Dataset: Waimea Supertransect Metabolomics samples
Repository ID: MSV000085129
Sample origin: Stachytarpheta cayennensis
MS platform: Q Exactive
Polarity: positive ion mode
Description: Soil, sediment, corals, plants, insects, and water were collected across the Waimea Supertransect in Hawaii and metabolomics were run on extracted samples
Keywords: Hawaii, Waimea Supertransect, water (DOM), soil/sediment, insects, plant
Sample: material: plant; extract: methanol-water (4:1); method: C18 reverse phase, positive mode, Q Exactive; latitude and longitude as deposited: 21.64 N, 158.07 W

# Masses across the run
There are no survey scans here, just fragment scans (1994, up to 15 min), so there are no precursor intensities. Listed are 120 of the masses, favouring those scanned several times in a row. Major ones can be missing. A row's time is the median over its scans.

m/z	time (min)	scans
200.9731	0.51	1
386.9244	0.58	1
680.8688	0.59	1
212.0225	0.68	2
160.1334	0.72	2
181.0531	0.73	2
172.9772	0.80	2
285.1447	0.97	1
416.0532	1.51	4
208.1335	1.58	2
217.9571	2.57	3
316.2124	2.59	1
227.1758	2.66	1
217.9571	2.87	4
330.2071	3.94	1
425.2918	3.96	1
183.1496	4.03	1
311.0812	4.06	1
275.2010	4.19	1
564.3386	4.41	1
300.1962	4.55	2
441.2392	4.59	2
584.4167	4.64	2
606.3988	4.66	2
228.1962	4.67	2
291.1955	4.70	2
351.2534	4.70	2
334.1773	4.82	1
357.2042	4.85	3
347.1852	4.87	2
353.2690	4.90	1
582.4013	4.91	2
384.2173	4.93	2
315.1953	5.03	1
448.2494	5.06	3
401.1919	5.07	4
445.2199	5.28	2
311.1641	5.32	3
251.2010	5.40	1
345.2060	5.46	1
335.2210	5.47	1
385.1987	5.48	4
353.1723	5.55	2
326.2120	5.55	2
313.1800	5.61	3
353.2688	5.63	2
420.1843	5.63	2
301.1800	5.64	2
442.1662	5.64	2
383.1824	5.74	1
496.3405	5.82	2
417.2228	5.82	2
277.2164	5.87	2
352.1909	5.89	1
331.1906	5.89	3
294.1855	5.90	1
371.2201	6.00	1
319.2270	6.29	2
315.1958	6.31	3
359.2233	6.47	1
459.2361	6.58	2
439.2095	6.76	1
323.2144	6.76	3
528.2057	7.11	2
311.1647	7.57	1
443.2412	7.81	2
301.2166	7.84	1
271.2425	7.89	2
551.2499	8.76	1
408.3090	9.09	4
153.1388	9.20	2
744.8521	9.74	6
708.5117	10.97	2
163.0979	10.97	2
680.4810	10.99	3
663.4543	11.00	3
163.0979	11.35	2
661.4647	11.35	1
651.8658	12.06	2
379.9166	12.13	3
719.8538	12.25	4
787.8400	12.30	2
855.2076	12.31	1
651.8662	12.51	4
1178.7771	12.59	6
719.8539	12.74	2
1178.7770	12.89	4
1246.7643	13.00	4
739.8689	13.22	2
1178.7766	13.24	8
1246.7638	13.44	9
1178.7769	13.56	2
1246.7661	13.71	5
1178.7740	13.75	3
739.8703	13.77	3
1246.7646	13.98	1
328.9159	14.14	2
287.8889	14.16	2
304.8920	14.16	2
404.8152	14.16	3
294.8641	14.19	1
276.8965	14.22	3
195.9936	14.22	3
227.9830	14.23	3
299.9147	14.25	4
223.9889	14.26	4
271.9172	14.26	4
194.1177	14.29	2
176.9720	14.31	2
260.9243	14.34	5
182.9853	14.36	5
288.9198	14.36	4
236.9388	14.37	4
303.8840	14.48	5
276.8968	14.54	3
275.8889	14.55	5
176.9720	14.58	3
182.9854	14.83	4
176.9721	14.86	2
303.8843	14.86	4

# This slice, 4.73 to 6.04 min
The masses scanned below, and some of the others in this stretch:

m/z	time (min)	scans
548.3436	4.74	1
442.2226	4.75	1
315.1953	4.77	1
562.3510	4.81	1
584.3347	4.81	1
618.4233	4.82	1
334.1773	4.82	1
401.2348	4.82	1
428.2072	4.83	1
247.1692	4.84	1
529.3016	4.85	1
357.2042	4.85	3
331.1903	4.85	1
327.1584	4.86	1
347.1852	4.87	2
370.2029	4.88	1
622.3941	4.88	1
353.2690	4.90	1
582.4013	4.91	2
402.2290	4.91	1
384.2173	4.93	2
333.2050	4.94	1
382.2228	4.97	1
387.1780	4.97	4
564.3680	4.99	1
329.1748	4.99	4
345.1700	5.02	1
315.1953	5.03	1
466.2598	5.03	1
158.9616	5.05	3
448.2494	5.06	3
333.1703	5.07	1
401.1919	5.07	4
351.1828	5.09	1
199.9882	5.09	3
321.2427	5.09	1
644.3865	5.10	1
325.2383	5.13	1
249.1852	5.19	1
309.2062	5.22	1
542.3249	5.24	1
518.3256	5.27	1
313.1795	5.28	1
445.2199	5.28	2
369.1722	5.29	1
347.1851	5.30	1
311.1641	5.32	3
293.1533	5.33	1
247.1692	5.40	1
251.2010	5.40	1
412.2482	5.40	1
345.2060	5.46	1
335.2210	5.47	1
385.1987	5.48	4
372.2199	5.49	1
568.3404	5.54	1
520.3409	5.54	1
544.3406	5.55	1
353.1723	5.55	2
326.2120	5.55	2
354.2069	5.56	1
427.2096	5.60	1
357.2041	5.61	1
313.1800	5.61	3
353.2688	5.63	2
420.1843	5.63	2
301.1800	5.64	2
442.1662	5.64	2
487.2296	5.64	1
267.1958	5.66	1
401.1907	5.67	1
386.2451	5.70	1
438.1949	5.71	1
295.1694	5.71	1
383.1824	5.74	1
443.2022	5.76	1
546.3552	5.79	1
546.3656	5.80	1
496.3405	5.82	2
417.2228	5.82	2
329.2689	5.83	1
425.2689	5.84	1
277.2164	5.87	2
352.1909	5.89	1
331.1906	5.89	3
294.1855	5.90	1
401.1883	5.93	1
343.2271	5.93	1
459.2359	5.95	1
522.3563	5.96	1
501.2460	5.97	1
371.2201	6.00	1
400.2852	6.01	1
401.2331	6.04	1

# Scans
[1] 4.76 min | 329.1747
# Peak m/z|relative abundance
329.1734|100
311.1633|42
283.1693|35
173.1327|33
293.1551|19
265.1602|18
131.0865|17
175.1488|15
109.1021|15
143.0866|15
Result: Neutral losses: 2 H2O to 293.1551, CH2O2 to 283.1693, CH2O2 + H2O to 265.1602. By mass alone: 173.1327 C13H17+, 143.0866 C11H11+, 131.0865 C10H11+, 109.1021 C8H13+. No formula scored well. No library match.

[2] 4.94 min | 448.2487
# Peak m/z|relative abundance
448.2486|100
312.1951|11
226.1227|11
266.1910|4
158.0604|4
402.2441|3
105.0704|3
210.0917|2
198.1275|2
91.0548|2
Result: Tentative composition C28H34NO4+. Confidence 0.56.
Annotated peaks:
  448.2486: C28H34NO4+ (precursor)
  402.2441: C27H32NO2+ (loss of CH2O2)
  266.1910: C19H24N+ (loss of C9H10O4)
  226.1227: C15H16NO+
  210.0917: C14H12NO+
  198.1275: C14H16N+
  158.0604: C10H8NO+
  105.0704: C8H9+
  91.0548: C7H7+
Chance of each structure for C28H33NO4 [M+H]+:
  29% C=C1CC23CC4C5C6(C)CC(OC(=O)Cc7ccccc7)CC57C(C2C(O)C(O)C1C37)N4C6
  71% not listed

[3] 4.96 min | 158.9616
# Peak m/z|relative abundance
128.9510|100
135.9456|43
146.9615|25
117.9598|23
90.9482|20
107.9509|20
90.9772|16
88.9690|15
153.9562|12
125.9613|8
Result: Reads as salt cluster ion. Confidence 0.80.

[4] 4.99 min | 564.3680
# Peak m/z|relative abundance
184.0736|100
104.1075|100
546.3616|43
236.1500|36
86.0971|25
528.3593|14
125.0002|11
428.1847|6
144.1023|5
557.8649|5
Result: [M+H]+ of PC 20:1, C28H54NO8P. Confidence 0.94.
Annotated peaks:
  236.1500: C10H22NO5+
  184.0736: C5H15NO4P+
  144.1023: C7H14NO2+
  125.0002: C2H6O4P+
  104.1075: C5H14NO+
  86.0971: C5H12N+

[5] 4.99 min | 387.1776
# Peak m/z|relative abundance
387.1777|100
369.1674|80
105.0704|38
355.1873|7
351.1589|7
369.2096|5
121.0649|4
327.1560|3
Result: Tentative composition C20H28NaO6+. A better scan would help confirm this. Confidence 0.81.
Annotated peaks:
  387.1777: C20H28NaO6+ (precursor)
  369.1674: C20H26NaO5+ (loss of H2O)
  121.0649: C8H9O+
  105.0704: C8H9+

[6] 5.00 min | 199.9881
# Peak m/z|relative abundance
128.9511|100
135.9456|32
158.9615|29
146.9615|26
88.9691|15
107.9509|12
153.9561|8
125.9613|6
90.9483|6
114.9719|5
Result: Reads as inorganic or metal-containing ion. Confidence 0.80.

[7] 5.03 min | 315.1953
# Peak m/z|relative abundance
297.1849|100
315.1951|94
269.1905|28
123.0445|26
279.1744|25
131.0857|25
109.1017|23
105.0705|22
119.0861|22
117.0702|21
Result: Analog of Resibufogenin (CC12CCC(O)CC1CCC1C2CCC2(C)C(c3ccc(=O)oc3)CC3OC312); mass difference -70.0419, -C4H6O. Likely C20H26O3, observed as [M+H]+. The scaffold is a hypothesis.
Annotated peaks:
  315.1951: C20H27O3+ (precursor)
  297.1849: C20H25O2+ (loss of H2O)
  279.1744: C20H23O+ (loss of 2 H2O)
  269.1905: C19H25O+ (loss of CH2O2)
  131.0857: C10H11+ (loss of C10H16O3)
  123.0445: C7H7O2+ (loss of C13H20O)
  119.0861: C9H11+ (loss of C11H16O3)
  117.0702: C9H9+ (loss of C11H18O3)
  109.1017: C8H13+
  105.0705: C8H9+

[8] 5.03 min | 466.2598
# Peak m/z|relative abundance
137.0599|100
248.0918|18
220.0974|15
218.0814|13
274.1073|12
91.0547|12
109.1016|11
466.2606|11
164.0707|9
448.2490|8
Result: Composition C28H36NO5+; not identified further. Confidence 0.93.
Annotated peaks:
  466.2606: C28H36NO5+ (precursor)
  448.2490: C28H34NO4+ (loss of H2O)
  248.0918: C13H14NO4+
  220.0974: C12H14NO3+
  218.0814: C12H12NO3+
  164.0707: C9H10NO2+
  137.0599: C8H9O2+
  109.1016: C8H13+
  91.0547: C7H7+

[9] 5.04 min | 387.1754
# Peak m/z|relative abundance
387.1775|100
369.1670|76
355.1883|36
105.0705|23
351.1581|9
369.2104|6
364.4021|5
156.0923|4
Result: Ranked ion formulas (unconfirmed): C17H27N2O8+ 0.53. Top candidate: [M+H]+ of C17H26N2O8. Under C17H27N2O8+: assigned product ions: 369.1670 C17H25N2O7+, 105.0705 C8H9+. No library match.

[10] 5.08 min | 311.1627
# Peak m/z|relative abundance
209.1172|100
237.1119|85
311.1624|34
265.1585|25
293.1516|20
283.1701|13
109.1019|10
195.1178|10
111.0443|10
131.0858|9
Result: Neutral losses: CH2O2 to 265.1585. By mass alone: 131.0858 C10H11+, 111.0443 C6H7O2+, 109.1019 C8H13+. No formula scored well. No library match.

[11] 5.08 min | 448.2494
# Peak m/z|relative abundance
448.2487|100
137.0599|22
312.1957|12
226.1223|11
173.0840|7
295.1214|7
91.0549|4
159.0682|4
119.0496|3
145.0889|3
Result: Tentative composition C28H34NO4+. This ion alone may not settle the call. Confidence 0.70.
Annotated peaks:
  448.2487: C28H34NO4+ (precursor)
  295.1214: C18H17NO3+•
  173.0840: C11H11NO+•
  159.0682: C10H9NO+•
  145.0889: C10H11N+•
  137.0599: C8H9O2+
  119.0496: C8H7O+
  91.0549: C7H7+

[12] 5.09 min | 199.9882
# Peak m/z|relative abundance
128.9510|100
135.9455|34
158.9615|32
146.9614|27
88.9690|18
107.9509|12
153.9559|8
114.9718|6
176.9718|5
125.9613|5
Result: Reads as inorganic or metal-containing ion. Confidence 0.80.

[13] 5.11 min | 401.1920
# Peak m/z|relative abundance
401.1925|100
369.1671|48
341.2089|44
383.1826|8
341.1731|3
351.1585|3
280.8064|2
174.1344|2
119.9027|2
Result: Neutral losses: H2O to 383.1826, CH4O to 369.1671. Ranked ion formulas (unconfirmed): C18H29N2O8+ 0.88. Top candidate: [M+H]+ of C18H28N2O8. Under C18H29N2O8+: assigned ions: 383.1826 C18H27N2O7+, 369.1671 C17H25N2O7+, 341.1731 C16H25N2O6+. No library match.

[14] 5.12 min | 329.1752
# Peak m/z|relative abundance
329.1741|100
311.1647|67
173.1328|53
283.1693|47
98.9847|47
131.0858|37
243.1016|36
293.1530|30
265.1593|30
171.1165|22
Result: Composition C20H25O4+; not identified further. Confidence 1.00.
Annotated peaks:
  329.1741: C20H25O4+ (precursor)
  311.1647: C20H23O3+ (loss of H2O)
  283.1693: C19H23O2+ (loss of CH2O2)
  265.1593: C19H21O+ (loss of CH2O2 + H2O)
  243.1016: C15H15O3+ (loss of C5H10O)
  173.1328: C13H17+ (loss of C7H8O4)
  171.1165: C13H15+ (loss of C7H10O4)
  131.0858: C10H11+ (loss of C10H14O4)

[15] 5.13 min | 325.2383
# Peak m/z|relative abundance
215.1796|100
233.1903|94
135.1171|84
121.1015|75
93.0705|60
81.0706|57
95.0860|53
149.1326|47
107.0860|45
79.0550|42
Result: Composition C19H33O4+; not identified further. Confidence 1.00.
Annotated peaks:
  233.1903: C16H25O+ (loss of C3H8O3)
  215.1796: C16H23+
  149.1326: C11H17+ (loss of C8H16O4)
  135.1171: C10H15+ (loss of C9H18O4)
  121.1015: C9H13+
  107.0860: C8H11+
  95.0860: C7H11+
  93.0705: C7H9+
  81.0706: C6H9+
  79.0550: C6H7+

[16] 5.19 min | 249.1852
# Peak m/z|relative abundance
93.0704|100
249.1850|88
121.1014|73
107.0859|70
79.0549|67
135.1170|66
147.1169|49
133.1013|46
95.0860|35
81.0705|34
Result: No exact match. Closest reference: FA 18:3;O ([M+H-H2O]+ 277.2162), shifted by -28.0313 (-C2H4). That gives C16H25O2+. Treat the relationship as a lead only.
Annotated peaks:
  249.1850: C16H25O2+ (precursor)
  147.1169: C11H15+ (loss of C5H10O2)
  135.1170: C10H15+ (loss of C6H10O2)
  133.1013: C10H13+ (loss of C6H12O2)
  121.1014: C9H13+ (loss of C7H12O2)
  107.0859: C8H11+ (loss of C8H14O2)
  95.0860: C7H11+ (loss of C9H14O2)
  93.0704: C7H9+ (loss of C9H16O2)
  81.0705: C6H9+ (loss of C10H16O2)
  79.0549: C6H7+ (loss of C10H18O2)

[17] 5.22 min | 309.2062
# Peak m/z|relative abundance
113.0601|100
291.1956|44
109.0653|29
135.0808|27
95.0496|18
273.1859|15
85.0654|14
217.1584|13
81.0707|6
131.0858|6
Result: Composition C18H29O4+; not identified further. Confidence 0.97.
Annotated peaks:
  291.1956: C18H27O3+ (loss of H2O)
  273.1859: C18H25O2+ (loss of 2 H2O)
  135.0808: C9H11O+ (loss of C9H18O3)
  131.0858: C10H11+ (loss of C8H18O4)
  113.0601: C6H9O2+ (loss of C12H20O2)
  109.0653: C7H9O+
  95.0496: C6H7O+
  85.0654: C5H9O+
  81.0707: C6H9+

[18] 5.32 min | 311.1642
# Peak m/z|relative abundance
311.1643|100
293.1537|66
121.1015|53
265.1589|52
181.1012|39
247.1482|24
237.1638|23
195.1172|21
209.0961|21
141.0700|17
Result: Composition C20H23O3+; not identified further. Confidence 1.00.
Annotated peaks:
  311.1643: C20H23O3+ (precursor)
  293.1537: C20H21O2+ (loss of H2O)
  265.1589: C19H21O+ (loss of CH2O2)
  247.1482: C19H19+ (loss of CH2O2 + H2O)
  237.1638: C18H21+ (loss of C2H2O3)
  209.0961: C15H13O+ (loss of C5H10O2)
  195.1172: C15H15+ (loss of C5H8O3)
  181.1012: C14H13+ (loss of C6H10O3)
  141.0700: C11H9+ (loss of C9H14O3)
  121.1015: C9H13+ (loss of C11H10O3)

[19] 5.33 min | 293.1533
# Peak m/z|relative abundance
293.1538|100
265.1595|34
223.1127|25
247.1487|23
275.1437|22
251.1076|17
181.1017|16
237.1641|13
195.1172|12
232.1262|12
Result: Composition C20H21O2+; not identified further. Confidence 0.99.
Annotated peaks:
  293.1538: C20H21O2+ (precursor)
  275.1437: C20H19O+ (loss of H2O)
  265.1595: C19H21O+ (loss of CO)
  251.1076: C17H15O2+ (loss of C3H6)
  247.1487: C19H19+ (loss of CH2O2)
  237.1641: C18H21+ (loss of C2O2)
  232.1262: C18H16+•
  223.1127: C16H15O+ (loss of C4H6O)
  195.1172: C15H15+ (loss of C5H6O2)
  181.1017: C14H13+ (loss of C6H8O2)

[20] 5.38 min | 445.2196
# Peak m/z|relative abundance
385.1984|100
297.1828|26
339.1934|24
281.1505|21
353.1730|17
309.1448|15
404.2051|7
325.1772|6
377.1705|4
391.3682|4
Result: Tentative composition C23H34NaO7+.

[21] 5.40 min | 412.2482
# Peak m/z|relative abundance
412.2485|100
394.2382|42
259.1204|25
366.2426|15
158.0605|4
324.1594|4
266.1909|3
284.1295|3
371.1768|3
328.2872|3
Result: Composition C25H34NO4+; not identified further. Confidence 0.99.
Annotated peaks:
  412.2485: C25H34NO4+ (precursor)
  394.2382: C25H32NO3+ (loss of H2O)
  284.1295: C17H18NO3+ (loss of C8H16O)
  266.1909: C19H24N+ (loss of C6H10O4)
  259.1204: C15H17NO3+•
  158.0605: C10H8NO+
Chance of each structure for C25H33NO4 [M+H]+:
  21% CCCCCC(O)C=CC1c2cc(CCCC(=O)O)n(-c3ccccc3)c2CC1O
  79% not listed

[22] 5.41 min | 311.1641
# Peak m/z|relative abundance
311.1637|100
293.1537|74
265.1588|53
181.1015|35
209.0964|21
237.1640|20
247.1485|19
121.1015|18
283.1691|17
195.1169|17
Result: Composition C20H23O3+; not identified further. Confidence 1.00.
Annotated peaks:
  311.1637: C20H23O3+ (precursor)
  293.1537: C20H21O2+ (loss of H2O)
  265.1588: C19H21O+ (loss of CH2O2)
  247.1485: C19H19+ (loss of CH2O2 + H2O)
  237.1640: C18H21+ (loss of C2H2O3)
  209.0964: C15H13O+ (loss of C5H10O2)
  195.1169: C15H15+ (loss of C5H8O3)
  181.1015: C14H13+ (loss of C6H10O3)
  121.1015: C9H13+ (loss of C11H10O3)

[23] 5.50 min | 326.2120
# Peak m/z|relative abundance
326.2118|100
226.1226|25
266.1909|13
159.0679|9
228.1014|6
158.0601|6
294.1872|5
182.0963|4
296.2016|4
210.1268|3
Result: Composition C21H28NO2+; not identified further. Confidence 0.99.
Annotated peaks:
  326.2118: C21H28NO2+ (precursor)
  296.2016: C20H26NO+ (loss of CH2O)
  294.1872: C20H24NO+ (loss of CH4O)
  266.1909: C19H24N+ (loss of C2H4O2)
  226.1226: C15H16NO+ (loss of C6H12O)
  182.0963: C13H12N+ (loss of C8H16O2)
  159.0679: C10H9NO+•
  158.0601: C10H8NO+ (loss of C11H20O)
Chance of each structure for C21H27NO2 [M+H]+:
  19% C=CC(C)(C)c1c(C=O)c2cc(CC=C(C)C)ccc2n1COC
  81% not listed

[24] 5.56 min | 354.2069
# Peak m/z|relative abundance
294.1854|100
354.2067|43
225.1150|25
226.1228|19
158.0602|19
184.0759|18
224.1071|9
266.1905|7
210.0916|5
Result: Composition C22H28NO3+; not identified further. Confidence 1.00.
Annotated peaks:
  354.2067: C22H28NO3+ (precursor)
  294.1854: C20H24NO+ (loss of C2H4O2)
  266.1905: C19H24N+ (loss of C3H4O3)
  226.1228: C15H16NO+ (loss of C7H12O2)
  225.1150: C15H15NO+•
  224.1071: C15H14NO+ (loss of C7H14O2)
  210.0916: C14H12NO+ (loss of C8H16O2)
  184.0759: C12H10NO+ (loss of C10H18O2)
  158.0602: C10H8NO+ (loss of C12H20O2)

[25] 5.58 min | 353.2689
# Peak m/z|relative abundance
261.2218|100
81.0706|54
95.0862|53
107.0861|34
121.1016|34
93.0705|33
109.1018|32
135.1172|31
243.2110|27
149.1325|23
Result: [M+H]+ of MG 18:3, C21H36O4. Confidence 0.92.
Annotated peaks:
  261.2218: C18H29O+ (loss of C3H8O3)
  243.2110: C18H27+
  149.1325: C11H17+
  135.1172: C10H15+
  121.1016: C9H13+
  109.1018: C8H13+
  107.0861: C8H11+
  95.0862: C7H11+
  93.0705: C7H9+
  81.0706: C6H9+

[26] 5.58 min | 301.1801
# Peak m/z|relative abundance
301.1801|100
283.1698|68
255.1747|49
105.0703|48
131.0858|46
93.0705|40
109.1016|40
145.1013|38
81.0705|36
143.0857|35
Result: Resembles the [M+H-H2O]+ spectrum of Iloprost (CC#CCC(C)C(O)C=CC1C(O)CC2CC(=CCCCC(=O)O)CC21, m/z 343.2268); the precursor differs by -C3H6. That gives C19H25O3+. The scaffold is a hypothesis.
Annotated peaks:
  301.1801: C19H25O3+ (precursor)
  283.1698: C19H23O2+ (loss of H2O)
  145.1013: C11H13+ (loss of C8H12O3)
  143.0857: C11H11+ (loss of C8H14O3)
  131.0858: C10H11+ (loss of C9H14O3)
  109.1016: C8H13+ (loss of C11H12O3)
  105.0703: C8H9+ (loss of C11H16O3)
  93.0705: C7H9+
  81.0705: C6H9+

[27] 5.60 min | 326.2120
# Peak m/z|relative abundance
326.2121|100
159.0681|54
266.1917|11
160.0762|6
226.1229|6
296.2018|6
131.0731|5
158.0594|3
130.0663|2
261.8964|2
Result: Tentative composition C21H28NO2+. Confidence 0.87. Likely class: Quinolines and derivatives.
Annotated peaks:
  326.2121: C21H28NO2+ (precursor)
  296.2018: C20H26NO+ (loss of CH2O)
  266.1917: C19H24N+ (loss of C2H4O2)
  226.1229: C15H16NO+ (loss of C6H12O)
  160.0762: C10H10NO+ (loss of C11H18O)
  159.0681: C10H9NO+•
  130.0663: C9H8N+ (loss of C12H20O2)
Chance of each structure for C21H27NO2 [M+H]+:
  9% quinolin-4-ylmethyl undec-10-enoate, C=CCCCCCCCCC(=O)OCc1ccnc2ccccc12
  6% 1-methyl-2-[(E)-7-oxoundec-5-enyl]quinolin-4-one, CCCCC(=O)C=CCCCCc1cc(=O)c2ccccc2n1C
  6% 1-methyl-2-[(E)-6-oxoundec-7-enyl]quinolin-4-one, CCCC=CC(=O)CCCCCc1cc(=O)c2ccccc2n1C
  79% not listed

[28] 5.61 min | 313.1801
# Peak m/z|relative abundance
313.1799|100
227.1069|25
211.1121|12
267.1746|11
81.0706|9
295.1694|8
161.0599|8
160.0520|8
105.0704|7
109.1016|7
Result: Composition C20H25O3+; not identified further. Confidence 1.00.
Annotated peaks:
  313.1799: C20H25O3+ (precursor)
  295.1694: C20H23O2+ (loss of H2O)
  267.1746: C19H23O+ (loss of CH2O2)
  227.1069: C15H15O2+ (loss of C5H10O)
  211.1121: C15H15O+ (loss of C5H10O2)
  161.0599: C10H9O2+ (loss of C10H16O)
  160.0520: C10H8O2+•
  109.1016: C8H13+
  105.0704: C8H9+
  81.0706: C6H9+

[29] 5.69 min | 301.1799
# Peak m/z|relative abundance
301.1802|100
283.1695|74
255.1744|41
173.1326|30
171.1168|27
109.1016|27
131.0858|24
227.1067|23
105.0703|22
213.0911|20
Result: Composition C19H25O3+; not identified further. Confidence 1.00.
Annotated peaks:
  301.1802: C19H25O3+ (precursor)
  283.1695: C19H23O2+ (loss of H2O)
  255.1744: C18H23O+ (loss of CH2O2)
  227.1067: C15H15O2+ (loss of C4H10O)
  213.0911: C14H13O2+ (loss of C5H12O)
  173.1326: C13H17+ (loss of C6H8O3)
  171.1168: C13H15+ (loss of C6H10O3)
  131.0858: C10H11+ (loss of C9H14O3)
  109.1016: C8H13+ (loss of C11H12O3)
  105.0703: C8H9+ (loss of C11H16O3)

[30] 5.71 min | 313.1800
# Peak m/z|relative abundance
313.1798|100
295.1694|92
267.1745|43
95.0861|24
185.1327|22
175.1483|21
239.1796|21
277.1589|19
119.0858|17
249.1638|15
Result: Composition C20H25O3+; not identified further. Confidence 1.00.
Annotated peaks:
  313.1798: C20H25O3+ (precursor)
  295.1694: C20H23O2+ (loss of H2O)
  277.1589: C20H21O+ (loss of 2 H2O)
  267.1745: C19H23O+ (loss of CH2O2)
  249.1638: C19H21+ (loss of CH2O2 + H2O)
  239.1796: C18H23+ (loss of C2H2O3)
  185.1327: C14H17+ (loss of C6H8O3)
  175.1483: C13H19+ (loss of C7H6O3)
  119.0858: C9H11+ (loss of C11H14O3)
  95.0861: C7H11+

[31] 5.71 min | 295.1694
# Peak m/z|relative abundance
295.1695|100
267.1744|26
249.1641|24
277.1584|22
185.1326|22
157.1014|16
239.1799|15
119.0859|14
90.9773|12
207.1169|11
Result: Composition C20H23O2+; not identified further. Confidence 1.00.
Annotated peaks:
  295.1695: C20H23O2+ (precursor)
  267.1744: C19H23O+ (loss of CO)
  249.1641: C19H21+ (loss of CH2O2)
  239.1799: C18H23+ (loss of C2O2)
  207.1169: C16H15+ (loss of C4H8O2)
  185.1326: C14H17+ (loss of C6H6O2)
  157.1014: C12H13+ (loss of C8H10O2)
  119.0859: C9H11+ (loss of C11H12O2)

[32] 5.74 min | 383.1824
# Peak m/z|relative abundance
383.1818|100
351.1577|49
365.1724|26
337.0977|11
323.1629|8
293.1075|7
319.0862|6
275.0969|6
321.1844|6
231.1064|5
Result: Neutral losses: H2O to 365.1724, CH4O to 351.1577, C2H4O2 to 323.1629. No formula scored well. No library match.

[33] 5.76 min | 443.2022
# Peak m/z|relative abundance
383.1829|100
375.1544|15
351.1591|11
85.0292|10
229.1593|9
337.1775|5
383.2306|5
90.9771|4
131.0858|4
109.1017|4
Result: Neutral losses: C2H4O2 to 383.1829. By mass alone: 85.0292 C4H5O2+. No formula scored well. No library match.

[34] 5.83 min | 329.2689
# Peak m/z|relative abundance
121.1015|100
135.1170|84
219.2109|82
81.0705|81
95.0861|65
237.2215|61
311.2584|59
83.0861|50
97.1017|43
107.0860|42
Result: Composition C19H37O4+; not identified further. Confidence 1.00. Likely class: Glycerolipids.
Annotated peaks:
  311.2584: C19H35O3+ (loss of H2O)
  237.2215: C16H29O+ (loss of C3H8O3)
  219.2109: C16H27+
  135.1170: C10H15+
  121.1015: C9H13+
  107.0860: C8H11+
  97.1017: C7H13+
  95.0861: C7H11+
  83.0861: C6H11+
  81.0705: C6H9+

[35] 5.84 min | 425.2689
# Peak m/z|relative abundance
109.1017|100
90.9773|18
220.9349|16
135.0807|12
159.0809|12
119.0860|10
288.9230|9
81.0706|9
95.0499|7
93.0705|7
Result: Ion C27H37O4+, likely [M+H]+ of C27H36O4; structure open. Confidence 0.90. Likely class: Prenol lipids.
Annotated peaks:
  159.0809: C11H11O+
  135.0807: C9H11O+
  119.0860: C9H11+
  109.1017: C8H13+
  95.0499: C6H7O+
  93.0705: C7H9+
  81.0706: C6H9+
Chance of each structure for C27H36O4 [M+H]+:
  40% Apo-10a(2)-fucoxanthinal, CC(C=CC=O)=CC=CC=C(C)C=CC=C(C)C(=O)CC12OC1(C)CC(O)CC2(C)C
  5% CC(C=CC=O)=CC=CC=C(C)C=CC=C(C)C(=O)CC(=O)C1(C)CC(O)CC1(C)C (in silico)
  55% not listed

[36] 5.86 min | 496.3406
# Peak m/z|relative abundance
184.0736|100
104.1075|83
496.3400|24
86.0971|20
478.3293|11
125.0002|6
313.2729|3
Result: lysophosphatidylcholine; LPC 16:0; C24H50NO7P; [M+H]+. Branching and the place of the chain on the backbone are not determined.
Annotated peaks:
  496.3400: C24H51NO7P+ (precursor)
  478.3293: C24H49NO6P+ (loss of H2O)
  184.0736: C5H15NO4P+
  125.0002: C2H6O4P+
  104.1075: C5H14NO+
  86.0971: C5H12N+

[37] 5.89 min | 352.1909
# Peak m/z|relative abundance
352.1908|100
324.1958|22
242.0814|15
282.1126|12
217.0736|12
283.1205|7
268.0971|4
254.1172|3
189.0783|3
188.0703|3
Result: Composition C22H26NO3+; not identified further. Confidence 0.99.
Annotated peaks:
  352.1908: C22H26NO3+ (precursor)
  324.1958: C21H26NO2+ (loss of CO)
  283.1205: C17H17NO3+•
  282.1126: C17H16NO3+ (loss of C5H10)
  268.0971: C16H14NO3+ (loss of C6H12)
  242.0814: C14H12NO3+ (loss of C8H14)
  217.0736: C12H11NO3+•
  189.0783: C11H11NO2+•
  188.0703: C11H10NO2+ (loss of C11H16O)

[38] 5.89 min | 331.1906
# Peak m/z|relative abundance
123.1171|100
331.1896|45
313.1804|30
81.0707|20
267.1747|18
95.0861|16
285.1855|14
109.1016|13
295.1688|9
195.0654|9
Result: Composition C20H27O4+; not identified further. Confidence 0.99.
Annotated peaks:
  331.1896: C20H27O4+ (precursor)
  313.1804: C20H25O3+ (loss of H2O)
  285.1855: C19H25O2+ (loss of CH2O2)
  267.1747: C19H23O+ (loss of CH2O2 + H2O)
  195.0654: C10H11O4+ (loss of C10H16)
  123.1171: C9H15+
  109.1016: C8H13+
  95.0861: C7H11+
  81.0707: C6H9+

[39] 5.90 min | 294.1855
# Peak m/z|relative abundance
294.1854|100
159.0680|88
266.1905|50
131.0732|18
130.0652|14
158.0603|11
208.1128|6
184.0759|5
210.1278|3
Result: Ion C20H24NO+, likely [M+H]+ of C20H23NO; structure open. Confidence 0.80. Likely class: Quinolines and derivatives.
Annotated peaks:
  294.1854: C20H24NO+ (precursor)
  266.1905: C19H24N+ (loss of CO)
  208.1128: C15H14N+ (loss of C5H10O)
  184.0759: C12H10NO+ (loss of C8H14)
  159.0680: C10H9NO+•
  158.0603: C10H8NO+ (loss of C10H16)
  131.0732: C9H9N+•
  130.0652: C9H8N+ (loss of C11H16O)

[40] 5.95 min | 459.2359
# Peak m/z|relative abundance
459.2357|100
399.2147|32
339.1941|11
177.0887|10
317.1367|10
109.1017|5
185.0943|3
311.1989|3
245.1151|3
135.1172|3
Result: Ion C24H36NaO7+, likely [M+Na]+ of C24H36O7; structure open. Confidence 0.98.
Annotated peaks:
  459.2357: C24H36NaO7+ (precursor)
  399.2147: C22H32NaO5+ (loss of C2H4O2)
  339.1941: C20H28NaO3+ (loss of C4H8O4)
  317.1367: C16H22NaO5+ (loss of C8H14O2)
  311.1989: C19H28NaO2+ (loss of C5H8O5)
  245.1151: C13H18NaO3+
  185.0943: C11H14NaO+
  177.0887: C9H14NaO2+
  135.1172: C10H15+
  109.1017: C8H13+

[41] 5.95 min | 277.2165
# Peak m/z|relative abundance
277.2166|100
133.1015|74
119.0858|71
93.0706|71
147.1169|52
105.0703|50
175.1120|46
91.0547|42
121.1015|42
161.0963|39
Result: Composition C18H29O2+; not identified further. Confidence 1.00.
Annotated peaks:
  277.2166: C18H29O2+ (precursor)
  175.1120: C12H15O+ (loss of C6H14O)
  161.0963: C11H13O+ (loss of C7H16O)
  147.1169: C11H15+ (loss of C7H14O2)
  133.1015: C10H13+ (loss of C8H16O2)
  121.1015: C9H13+ (loss of C9H16O2)
  119.0858: C9H11+ (loss of C9H18O2)
  105.0703: C8H9+ (loss of C10H20O2)
  93.0706: C7H9+ (loss of C11H20O2)
  91.0547: C7H7+ (loss of C11H22O2)

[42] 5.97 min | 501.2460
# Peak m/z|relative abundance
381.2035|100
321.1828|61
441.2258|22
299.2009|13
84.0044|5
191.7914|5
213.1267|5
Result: Ion C26H38NaO8+, likely [M+Na]+ of C26H38O8; structure open.

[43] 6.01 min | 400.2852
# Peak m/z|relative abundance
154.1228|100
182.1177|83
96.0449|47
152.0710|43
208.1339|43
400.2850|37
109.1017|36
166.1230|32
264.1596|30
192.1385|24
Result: Composition C25H38NO3+; not identified further. Confidence 0.98.
Annotated peaks:
  400.2850: C25H38NO3+ (precursor)
  264.1596: C15H22NO3+ (loss of C10H16)
  208.1339: C12H18NO2+ (loss of C13H20O)
  192.1385: C12H18NO+
  182.1177: C10H16NO2+
  166.1230: C10H16NO+
  154.1228: C9H16NO+
  152.0710: C8H10NO2+
  109.1017: C8H13+
  96.0449: C5H6NO+

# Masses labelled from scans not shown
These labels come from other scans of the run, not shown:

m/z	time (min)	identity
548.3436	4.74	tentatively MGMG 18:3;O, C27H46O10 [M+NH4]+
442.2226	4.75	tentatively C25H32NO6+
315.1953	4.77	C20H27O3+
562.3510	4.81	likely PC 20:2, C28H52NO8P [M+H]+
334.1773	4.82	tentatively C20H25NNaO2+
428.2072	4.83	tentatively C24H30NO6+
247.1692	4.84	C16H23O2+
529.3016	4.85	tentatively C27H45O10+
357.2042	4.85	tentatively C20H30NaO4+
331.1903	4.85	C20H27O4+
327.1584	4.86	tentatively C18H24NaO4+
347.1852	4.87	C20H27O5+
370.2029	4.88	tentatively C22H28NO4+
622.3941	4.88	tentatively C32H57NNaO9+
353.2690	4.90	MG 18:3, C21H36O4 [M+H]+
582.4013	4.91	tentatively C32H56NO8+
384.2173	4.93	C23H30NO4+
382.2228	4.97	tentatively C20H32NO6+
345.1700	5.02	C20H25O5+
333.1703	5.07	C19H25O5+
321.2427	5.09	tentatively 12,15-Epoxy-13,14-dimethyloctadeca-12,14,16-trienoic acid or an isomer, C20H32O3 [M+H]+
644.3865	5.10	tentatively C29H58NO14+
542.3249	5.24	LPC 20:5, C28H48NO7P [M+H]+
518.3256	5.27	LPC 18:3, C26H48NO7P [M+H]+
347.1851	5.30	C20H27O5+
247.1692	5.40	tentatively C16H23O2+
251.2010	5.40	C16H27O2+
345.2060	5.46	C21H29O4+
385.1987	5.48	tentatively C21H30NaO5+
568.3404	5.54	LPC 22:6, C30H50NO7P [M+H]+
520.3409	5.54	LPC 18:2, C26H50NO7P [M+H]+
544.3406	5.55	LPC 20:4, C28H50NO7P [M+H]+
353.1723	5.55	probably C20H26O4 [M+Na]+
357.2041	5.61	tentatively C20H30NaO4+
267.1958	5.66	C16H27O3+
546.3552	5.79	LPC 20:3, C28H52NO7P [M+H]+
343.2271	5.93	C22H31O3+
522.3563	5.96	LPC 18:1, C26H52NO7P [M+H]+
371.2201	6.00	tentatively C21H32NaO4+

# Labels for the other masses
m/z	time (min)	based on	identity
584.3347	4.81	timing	probably [M+Na]+ of the molecule that gives 562.3510 (likely PC 20:2)
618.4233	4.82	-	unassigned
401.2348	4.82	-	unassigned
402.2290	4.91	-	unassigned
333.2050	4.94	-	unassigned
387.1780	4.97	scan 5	tentatively C20H28NaO6+
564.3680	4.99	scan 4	PC 20:1, C28H54NO8P [M+H]+
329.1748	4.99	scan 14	C20H25O4+
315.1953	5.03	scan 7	probably C20H26O3 [M+H]+
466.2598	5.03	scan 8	C28H36NO5+
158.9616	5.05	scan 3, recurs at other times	probably a salt cluster ion (perhaps background, or a peak's tail)
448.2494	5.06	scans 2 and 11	tentatively C28H34NO4+
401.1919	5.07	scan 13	unassigned
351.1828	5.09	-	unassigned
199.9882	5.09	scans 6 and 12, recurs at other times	probably an inorganic or metal-containing ion (perhaps background, or a peak's tail)
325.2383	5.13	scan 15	C19H33O4+
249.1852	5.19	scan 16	C16H25O2+
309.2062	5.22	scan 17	C18H29O4+
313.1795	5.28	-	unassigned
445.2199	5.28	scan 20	tentatively C23H34NaO7+
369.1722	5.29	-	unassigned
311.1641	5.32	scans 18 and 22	C20H23O3+
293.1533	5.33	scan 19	C20H21O2+
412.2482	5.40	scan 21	C25H34NO4+
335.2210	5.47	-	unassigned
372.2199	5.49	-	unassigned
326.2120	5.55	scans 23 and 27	C21H28NO2+
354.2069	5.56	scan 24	C22H28NO3+
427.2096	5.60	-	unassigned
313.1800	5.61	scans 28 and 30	C20H25O3+
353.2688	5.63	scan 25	MG 18:3, C21H36O4 [M+H]+
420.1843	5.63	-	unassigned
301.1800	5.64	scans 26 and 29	C19H25O3+
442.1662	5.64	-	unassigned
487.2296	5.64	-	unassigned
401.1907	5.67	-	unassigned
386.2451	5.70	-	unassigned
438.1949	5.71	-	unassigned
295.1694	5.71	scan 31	C20H23O2+
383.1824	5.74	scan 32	unassigned
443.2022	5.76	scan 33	unassigned
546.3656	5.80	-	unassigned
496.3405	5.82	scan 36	LPC 16:0, C24H50NO7P [M+H]+
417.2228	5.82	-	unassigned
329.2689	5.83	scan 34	C19H37O4+
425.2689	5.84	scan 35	probably C27H36O4 [M+H]+
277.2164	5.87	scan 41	C18H29O2+
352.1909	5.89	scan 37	C22H26NO3+
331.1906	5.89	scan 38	C20H27O4+
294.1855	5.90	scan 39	probably C20H23NO [M+H]+
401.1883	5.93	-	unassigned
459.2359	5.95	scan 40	probably C24H36O7 [M+Na]+
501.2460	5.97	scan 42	probably C26H38O8 [M+Na]+
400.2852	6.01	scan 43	C25H38NO3+
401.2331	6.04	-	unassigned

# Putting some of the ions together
- At 4.81 min, 2 masses probably come from one molecule, likely PC 20:2 (C28H52NO8P): 562.3510 [M+H]+ and 584.3347 [M+Na]+.